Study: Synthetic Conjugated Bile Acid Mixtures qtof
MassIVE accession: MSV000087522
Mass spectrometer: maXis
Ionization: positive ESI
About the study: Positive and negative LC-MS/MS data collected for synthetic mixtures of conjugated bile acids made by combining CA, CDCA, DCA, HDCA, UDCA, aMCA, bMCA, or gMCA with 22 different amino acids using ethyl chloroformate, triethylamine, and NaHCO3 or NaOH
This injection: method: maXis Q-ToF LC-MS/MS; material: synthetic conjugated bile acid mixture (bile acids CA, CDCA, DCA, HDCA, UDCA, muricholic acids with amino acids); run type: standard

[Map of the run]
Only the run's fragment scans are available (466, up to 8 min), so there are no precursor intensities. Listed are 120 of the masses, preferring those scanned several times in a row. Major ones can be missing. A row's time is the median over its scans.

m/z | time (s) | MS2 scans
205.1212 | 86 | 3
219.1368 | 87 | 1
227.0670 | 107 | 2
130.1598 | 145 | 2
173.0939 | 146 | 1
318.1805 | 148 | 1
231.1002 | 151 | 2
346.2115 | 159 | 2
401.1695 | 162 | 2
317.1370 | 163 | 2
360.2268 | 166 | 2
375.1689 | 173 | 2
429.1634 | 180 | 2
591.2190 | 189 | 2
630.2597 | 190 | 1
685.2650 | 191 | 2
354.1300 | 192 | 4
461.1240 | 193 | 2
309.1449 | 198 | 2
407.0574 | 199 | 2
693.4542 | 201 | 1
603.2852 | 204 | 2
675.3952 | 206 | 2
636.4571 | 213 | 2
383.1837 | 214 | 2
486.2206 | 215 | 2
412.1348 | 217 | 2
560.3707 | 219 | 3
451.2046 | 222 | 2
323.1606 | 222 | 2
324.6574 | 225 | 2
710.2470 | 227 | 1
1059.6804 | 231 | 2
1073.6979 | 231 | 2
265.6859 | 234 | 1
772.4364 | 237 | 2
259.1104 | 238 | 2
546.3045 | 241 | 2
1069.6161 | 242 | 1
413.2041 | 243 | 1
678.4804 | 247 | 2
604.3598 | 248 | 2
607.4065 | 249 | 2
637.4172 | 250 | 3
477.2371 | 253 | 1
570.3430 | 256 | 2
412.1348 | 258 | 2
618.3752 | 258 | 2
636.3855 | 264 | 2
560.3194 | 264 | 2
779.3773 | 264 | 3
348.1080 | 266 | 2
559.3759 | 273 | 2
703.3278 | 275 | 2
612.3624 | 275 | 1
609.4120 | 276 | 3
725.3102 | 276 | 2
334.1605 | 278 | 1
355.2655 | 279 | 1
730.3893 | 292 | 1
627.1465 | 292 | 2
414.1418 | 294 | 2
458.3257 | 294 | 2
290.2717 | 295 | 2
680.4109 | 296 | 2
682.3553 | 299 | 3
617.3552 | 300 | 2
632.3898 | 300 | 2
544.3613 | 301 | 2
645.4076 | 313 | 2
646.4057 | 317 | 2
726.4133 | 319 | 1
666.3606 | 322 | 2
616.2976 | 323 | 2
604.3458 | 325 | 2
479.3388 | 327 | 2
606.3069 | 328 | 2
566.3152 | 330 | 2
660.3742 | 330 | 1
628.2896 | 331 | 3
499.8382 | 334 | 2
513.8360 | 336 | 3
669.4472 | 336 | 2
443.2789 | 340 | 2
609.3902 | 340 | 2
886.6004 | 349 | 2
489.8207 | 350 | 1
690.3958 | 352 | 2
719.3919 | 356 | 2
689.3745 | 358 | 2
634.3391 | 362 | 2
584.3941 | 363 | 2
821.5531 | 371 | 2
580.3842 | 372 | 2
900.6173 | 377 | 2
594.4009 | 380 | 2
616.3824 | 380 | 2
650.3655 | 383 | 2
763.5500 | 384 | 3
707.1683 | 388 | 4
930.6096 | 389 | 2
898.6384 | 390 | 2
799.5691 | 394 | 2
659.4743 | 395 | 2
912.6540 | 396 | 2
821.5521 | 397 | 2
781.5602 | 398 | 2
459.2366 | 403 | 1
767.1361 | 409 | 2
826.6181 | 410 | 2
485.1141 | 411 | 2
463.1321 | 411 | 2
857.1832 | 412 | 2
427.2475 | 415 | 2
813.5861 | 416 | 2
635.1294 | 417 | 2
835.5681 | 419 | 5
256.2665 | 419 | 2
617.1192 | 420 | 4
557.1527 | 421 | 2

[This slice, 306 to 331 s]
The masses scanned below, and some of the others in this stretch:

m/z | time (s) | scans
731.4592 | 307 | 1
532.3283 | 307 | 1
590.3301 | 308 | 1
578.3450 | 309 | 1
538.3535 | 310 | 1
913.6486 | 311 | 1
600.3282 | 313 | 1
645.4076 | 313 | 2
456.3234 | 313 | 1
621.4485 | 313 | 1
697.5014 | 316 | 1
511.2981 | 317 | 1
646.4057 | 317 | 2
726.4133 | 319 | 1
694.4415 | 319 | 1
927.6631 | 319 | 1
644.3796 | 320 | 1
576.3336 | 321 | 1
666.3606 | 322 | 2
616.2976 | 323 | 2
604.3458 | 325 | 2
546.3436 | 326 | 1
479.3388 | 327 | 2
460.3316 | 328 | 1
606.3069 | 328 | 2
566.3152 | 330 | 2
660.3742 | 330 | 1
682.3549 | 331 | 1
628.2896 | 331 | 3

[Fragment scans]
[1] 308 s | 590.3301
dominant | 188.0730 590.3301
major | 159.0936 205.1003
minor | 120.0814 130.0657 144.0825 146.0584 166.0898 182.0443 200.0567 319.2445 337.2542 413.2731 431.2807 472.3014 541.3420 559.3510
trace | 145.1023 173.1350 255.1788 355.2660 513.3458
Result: Ion formula probably C30H49NNaO9+. This ion alone may not settle the call. Estimated probability 0.71.

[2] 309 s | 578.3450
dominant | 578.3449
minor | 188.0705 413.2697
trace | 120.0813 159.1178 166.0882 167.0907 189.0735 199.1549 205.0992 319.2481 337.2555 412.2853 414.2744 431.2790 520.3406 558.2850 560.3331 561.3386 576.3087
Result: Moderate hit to Phe-CA, CC(CCC(=O)NC(Cc1ccccc1)C(=O)O)C1CCC2C3C(O)CC4CC(O)CCC4(C)C3CC(O)C12C; C33H49NO6 as [M+Na]+. The formula is firmer than the structure.

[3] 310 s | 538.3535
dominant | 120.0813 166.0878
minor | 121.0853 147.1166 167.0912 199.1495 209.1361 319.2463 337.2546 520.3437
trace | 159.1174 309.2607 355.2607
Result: Comes out with scan 2, and the two masses fit one molecule, C33H49NO6, as [M+Na]+ there and [M+H-H2O]+ here. Without that clue: [M+H]+ of C33H47NO5; best candidate, uncertain: 7-oxophenylalaninolithocholic acid, CC(CCC(=O)NC(Cc1ccccc1)C(=O)O)C1CCC2C3C(=O)CC4CC(O)CCC4(C)C3CCC12C. Estimated probability 0.63. Likely class: Steroids and steroid derivatives.
Candidates for C33H47NO5 [M+H]+, with the chance of each: 7-oxophenylalaninolithocholic acid, CC(CCC(=O)NC(Cc1ccccc1)C(=O)O)C1CCC2C3C(=O)CC4CC(O)CCC4(C)C3CCC12C: 0.63; other: 0.37

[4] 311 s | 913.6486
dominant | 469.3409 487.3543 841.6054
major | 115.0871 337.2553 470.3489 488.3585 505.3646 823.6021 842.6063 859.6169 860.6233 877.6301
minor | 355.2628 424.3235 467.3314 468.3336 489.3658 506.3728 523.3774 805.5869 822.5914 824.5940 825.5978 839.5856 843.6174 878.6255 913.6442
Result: Precursor loses 2 H2O to 877.6301, 3 H2O to 859.6169, C3H9NO2 to 822.5914. Small ions: 115.0871 C5H11N2O+. No confident formula. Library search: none.

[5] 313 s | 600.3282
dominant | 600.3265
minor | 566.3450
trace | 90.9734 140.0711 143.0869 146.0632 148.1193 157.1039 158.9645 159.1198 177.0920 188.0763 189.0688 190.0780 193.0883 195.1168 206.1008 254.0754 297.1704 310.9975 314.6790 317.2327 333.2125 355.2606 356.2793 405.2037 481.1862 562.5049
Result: Elutes with scan 2, and the two masses fit one molecule, C33H49NO6, as [M+Na]+ there and [M+2Na-H]+ here. Going by this scan only: Ion formula probably C35H47NNaO6+. This ion alone may not settle the call. Estimated probability 0.83.

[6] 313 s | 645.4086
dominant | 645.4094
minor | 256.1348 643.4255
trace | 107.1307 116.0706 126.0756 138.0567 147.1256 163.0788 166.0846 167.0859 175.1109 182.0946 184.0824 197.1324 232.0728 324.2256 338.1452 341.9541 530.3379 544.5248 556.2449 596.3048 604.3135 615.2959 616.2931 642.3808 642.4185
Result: Small ions: 147.1256 C5H15N4O+, 116.0706 C5H10NO2+. No confident formula. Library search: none.

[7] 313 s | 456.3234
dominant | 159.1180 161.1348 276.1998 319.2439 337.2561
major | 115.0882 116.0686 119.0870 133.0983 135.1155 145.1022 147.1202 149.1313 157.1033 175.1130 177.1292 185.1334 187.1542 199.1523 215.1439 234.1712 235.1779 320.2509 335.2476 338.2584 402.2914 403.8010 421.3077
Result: Precursor loses 3 H2O to 402.2914. Small ions: 115.0882 C5H11N2O+. No confident formula. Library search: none.

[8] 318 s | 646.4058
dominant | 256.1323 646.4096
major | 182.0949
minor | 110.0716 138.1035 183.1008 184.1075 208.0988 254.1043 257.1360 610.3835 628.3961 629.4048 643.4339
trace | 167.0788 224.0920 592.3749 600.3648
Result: Precursor loses H2O to 628.3961, 2 H2O to 610.3835. Tentative formulas, best first: C35H56N3O8+, score 0.40. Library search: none.

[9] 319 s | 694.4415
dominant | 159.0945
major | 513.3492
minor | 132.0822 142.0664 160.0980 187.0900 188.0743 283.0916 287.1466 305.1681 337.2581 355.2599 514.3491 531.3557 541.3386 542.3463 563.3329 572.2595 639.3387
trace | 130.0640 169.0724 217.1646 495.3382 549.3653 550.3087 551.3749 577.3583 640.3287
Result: Tentative formulas, best first: C38H65NO8P+, score 0.10. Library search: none.

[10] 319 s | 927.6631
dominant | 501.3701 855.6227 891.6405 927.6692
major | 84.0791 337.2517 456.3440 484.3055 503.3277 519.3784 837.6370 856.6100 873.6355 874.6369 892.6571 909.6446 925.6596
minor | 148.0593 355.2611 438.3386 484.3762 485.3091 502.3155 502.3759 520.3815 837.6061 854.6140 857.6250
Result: Precursor loses 2 H2O to 891.6405, 3 H2O to 873.6355. Ion formula probably C54H91N2O10+. Estimated probability 0.59.
Candidates for C54H90N2O10 [M+H]+, with the chance of each: CC(CCC(=O)NCCCCC(NC(=O)CCC(C)C1CCC2C3C(O)CC4CC(O)CCC4(C)C3CC(O)C12C)C(=O)O)C1CCC2C3C(O)CC4CC(O)CCC4(C)C3CC(O)C12C: 0.34; other: 0.66

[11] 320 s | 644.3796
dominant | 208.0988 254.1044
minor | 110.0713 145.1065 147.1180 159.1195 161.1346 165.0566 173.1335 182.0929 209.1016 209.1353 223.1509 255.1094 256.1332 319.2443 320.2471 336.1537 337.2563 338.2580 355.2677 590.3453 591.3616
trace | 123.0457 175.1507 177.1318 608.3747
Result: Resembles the [M+H]+ spectrum of LDOPA-gMCA (CC(CCC(=O)NC(Cc1ccc(O)c(O)c1)C(=O)O)C1CCC2C3C(O)C(O)C4CC(O)CCC4(C)C3CCC12C, m/z 588.3531); the precursor differs by +C3H4O. Formula C36H53NO9, [M+H]+. The formula is firmer than the structure.

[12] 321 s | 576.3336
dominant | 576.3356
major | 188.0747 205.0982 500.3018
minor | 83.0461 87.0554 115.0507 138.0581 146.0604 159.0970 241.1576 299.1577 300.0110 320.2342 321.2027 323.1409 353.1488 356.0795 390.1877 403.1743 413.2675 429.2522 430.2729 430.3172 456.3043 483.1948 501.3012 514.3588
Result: Precursor loses C2H5NO2 to 501.3012. Small ions: 87.0554 C3H7N2O+. No confident formula. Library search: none.

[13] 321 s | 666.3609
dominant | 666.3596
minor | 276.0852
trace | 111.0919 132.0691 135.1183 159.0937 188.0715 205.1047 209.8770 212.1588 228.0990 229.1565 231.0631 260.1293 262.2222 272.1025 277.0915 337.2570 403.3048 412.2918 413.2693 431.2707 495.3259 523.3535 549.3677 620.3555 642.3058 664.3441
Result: Appears at about the same time as scan 11, and together they fit one molecule, C36H53NO9, as [M+H]+ there and [M+Na]+ here. From this scan alone: Small ions: 135.1183 C10H15+. Tentative formulas, best first: C33H52N3O11+, score 0.12. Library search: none.

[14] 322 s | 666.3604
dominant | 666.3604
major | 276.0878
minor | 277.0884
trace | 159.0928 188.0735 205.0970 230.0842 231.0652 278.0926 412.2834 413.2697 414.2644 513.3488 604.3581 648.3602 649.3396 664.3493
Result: Comes out with scan 11, and the two masses fit one molecule, C36H53NO9, as [M+H]+ there and [M+Na]+ here. Going by this scan only: Tentative formulas, best first: C31H57NO12P+, score 0.08. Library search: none.

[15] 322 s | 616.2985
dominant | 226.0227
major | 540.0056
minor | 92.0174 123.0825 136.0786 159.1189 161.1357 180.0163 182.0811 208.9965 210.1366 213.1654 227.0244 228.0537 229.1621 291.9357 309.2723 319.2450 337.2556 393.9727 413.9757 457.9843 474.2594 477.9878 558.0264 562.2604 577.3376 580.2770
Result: Precursor loses 2 H2O to 580.2770. Tentative formulas, best first: C29H46NO13+, score 0.20; C26H50NO13S+, score 0.15. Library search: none.

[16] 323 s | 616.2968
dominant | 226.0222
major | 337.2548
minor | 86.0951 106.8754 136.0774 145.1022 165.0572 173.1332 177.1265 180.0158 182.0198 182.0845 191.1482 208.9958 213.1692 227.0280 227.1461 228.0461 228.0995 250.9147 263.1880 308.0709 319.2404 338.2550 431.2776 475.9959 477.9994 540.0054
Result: Tentative formulas, best first: C26H50NO13S+, score 0.12. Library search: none.

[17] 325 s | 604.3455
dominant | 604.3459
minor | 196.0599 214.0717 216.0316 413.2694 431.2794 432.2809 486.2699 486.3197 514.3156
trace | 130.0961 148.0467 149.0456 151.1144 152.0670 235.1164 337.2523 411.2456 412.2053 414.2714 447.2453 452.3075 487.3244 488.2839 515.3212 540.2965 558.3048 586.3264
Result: Precursor loses C2H6O to 558.3048. Tentative formulas, best first: C33H50NO9+, score 0.18. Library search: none.

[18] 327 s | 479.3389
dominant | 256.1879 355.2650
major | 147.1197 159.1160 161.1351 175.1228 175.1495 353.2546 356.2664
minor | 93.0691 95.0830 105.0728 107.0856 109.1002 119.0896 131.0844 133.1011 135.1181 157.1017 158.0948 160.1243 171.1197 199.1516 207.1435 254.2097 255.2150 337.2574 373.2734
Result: Composition C28H47O6+; not identified further.

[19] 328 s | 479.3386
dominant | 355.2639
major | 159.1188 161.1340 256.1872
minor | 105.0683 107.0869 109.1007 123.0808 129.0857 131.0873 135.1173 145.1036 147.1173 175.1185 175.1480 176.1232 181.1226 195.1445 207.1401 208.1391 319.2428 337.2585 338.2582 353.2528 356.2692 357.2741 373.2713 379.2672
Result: Ion formula probably C28H47O6+.

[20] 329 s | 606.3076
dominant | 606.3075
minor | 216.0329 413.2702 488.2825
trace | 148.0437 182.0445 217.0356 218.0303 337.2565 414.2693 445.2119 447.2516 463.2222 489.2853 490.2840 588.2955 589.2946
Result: Ion formula probably C30H49NNaO8S+. Estimated probability 0.67.

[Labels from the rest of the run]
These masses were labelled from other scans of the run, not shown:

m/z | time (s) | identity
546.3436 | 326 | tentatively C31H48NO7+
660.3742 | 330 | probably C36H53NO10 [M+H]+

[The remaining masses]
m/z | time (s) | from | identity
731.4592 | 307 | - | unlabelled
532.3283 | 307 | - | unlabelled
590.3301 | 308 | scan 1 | tentatively C30H49NNaO9+
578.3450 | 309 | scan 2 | tentatively Phe-CA or an isomer, C33H49NO6 [M+Na]+
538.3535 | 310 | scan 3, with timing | tentatively 7-oxophenylalaninolithocholic acid, C33H47NO5 [M+H]+, though it may just be [M+H-H2O]+ of the molecule that gives 578.3450 (tentatively Phe-CA or an isomer)
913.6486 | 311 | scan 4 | unlabelled
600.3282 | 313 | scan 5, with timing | tentatively C35H47NNaO6+, though it may just be [M+2Na-H]+ of the molecule that gives 578.3450 (tentatively Phe-CA or an isomer)
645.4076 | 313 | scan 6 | unlabelled
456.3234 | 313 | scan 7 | unlabelled
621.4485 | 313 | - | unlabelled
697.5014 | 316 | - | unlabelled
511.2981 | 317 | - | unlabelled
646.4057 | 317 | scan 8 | unlabelled
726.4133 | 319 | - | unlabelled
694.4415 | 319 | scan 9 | unlabelled
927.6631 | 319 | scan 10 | tentatively C54H91N2O10+
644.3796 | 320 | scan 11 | probably C36H53NO9 [M+H]+
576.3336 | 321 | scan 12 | unlabelled
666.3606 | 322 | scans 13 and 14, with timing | probably [M+Na]+ of the molecule that gives 644.3796 (C36H53NO9)
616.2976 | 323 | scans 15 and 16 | unlabelled
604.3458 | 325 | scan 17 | unlabelled
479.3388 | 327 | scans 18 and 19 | probably C28H47O6+
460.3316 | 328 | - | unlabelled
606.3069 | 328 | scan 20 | tentatively C30H49NNaO8S+
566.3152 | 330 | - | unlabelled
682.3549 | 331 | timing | probably [M+Na]+ of the molecule that gives 660.3742 (C36H53NO10)
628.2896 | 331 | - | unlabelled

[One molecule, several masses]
- At 320 s, 2 masses probably come from one molecule, C36H53NO9: 644.3796 [M+H]+ and 666.3606 [M+Na]+.
- At 330 s, 2 masses probably come from one molecule, C36H53NO10: 660.3742 [M+H]+ and 682.3549 [M+Na]+.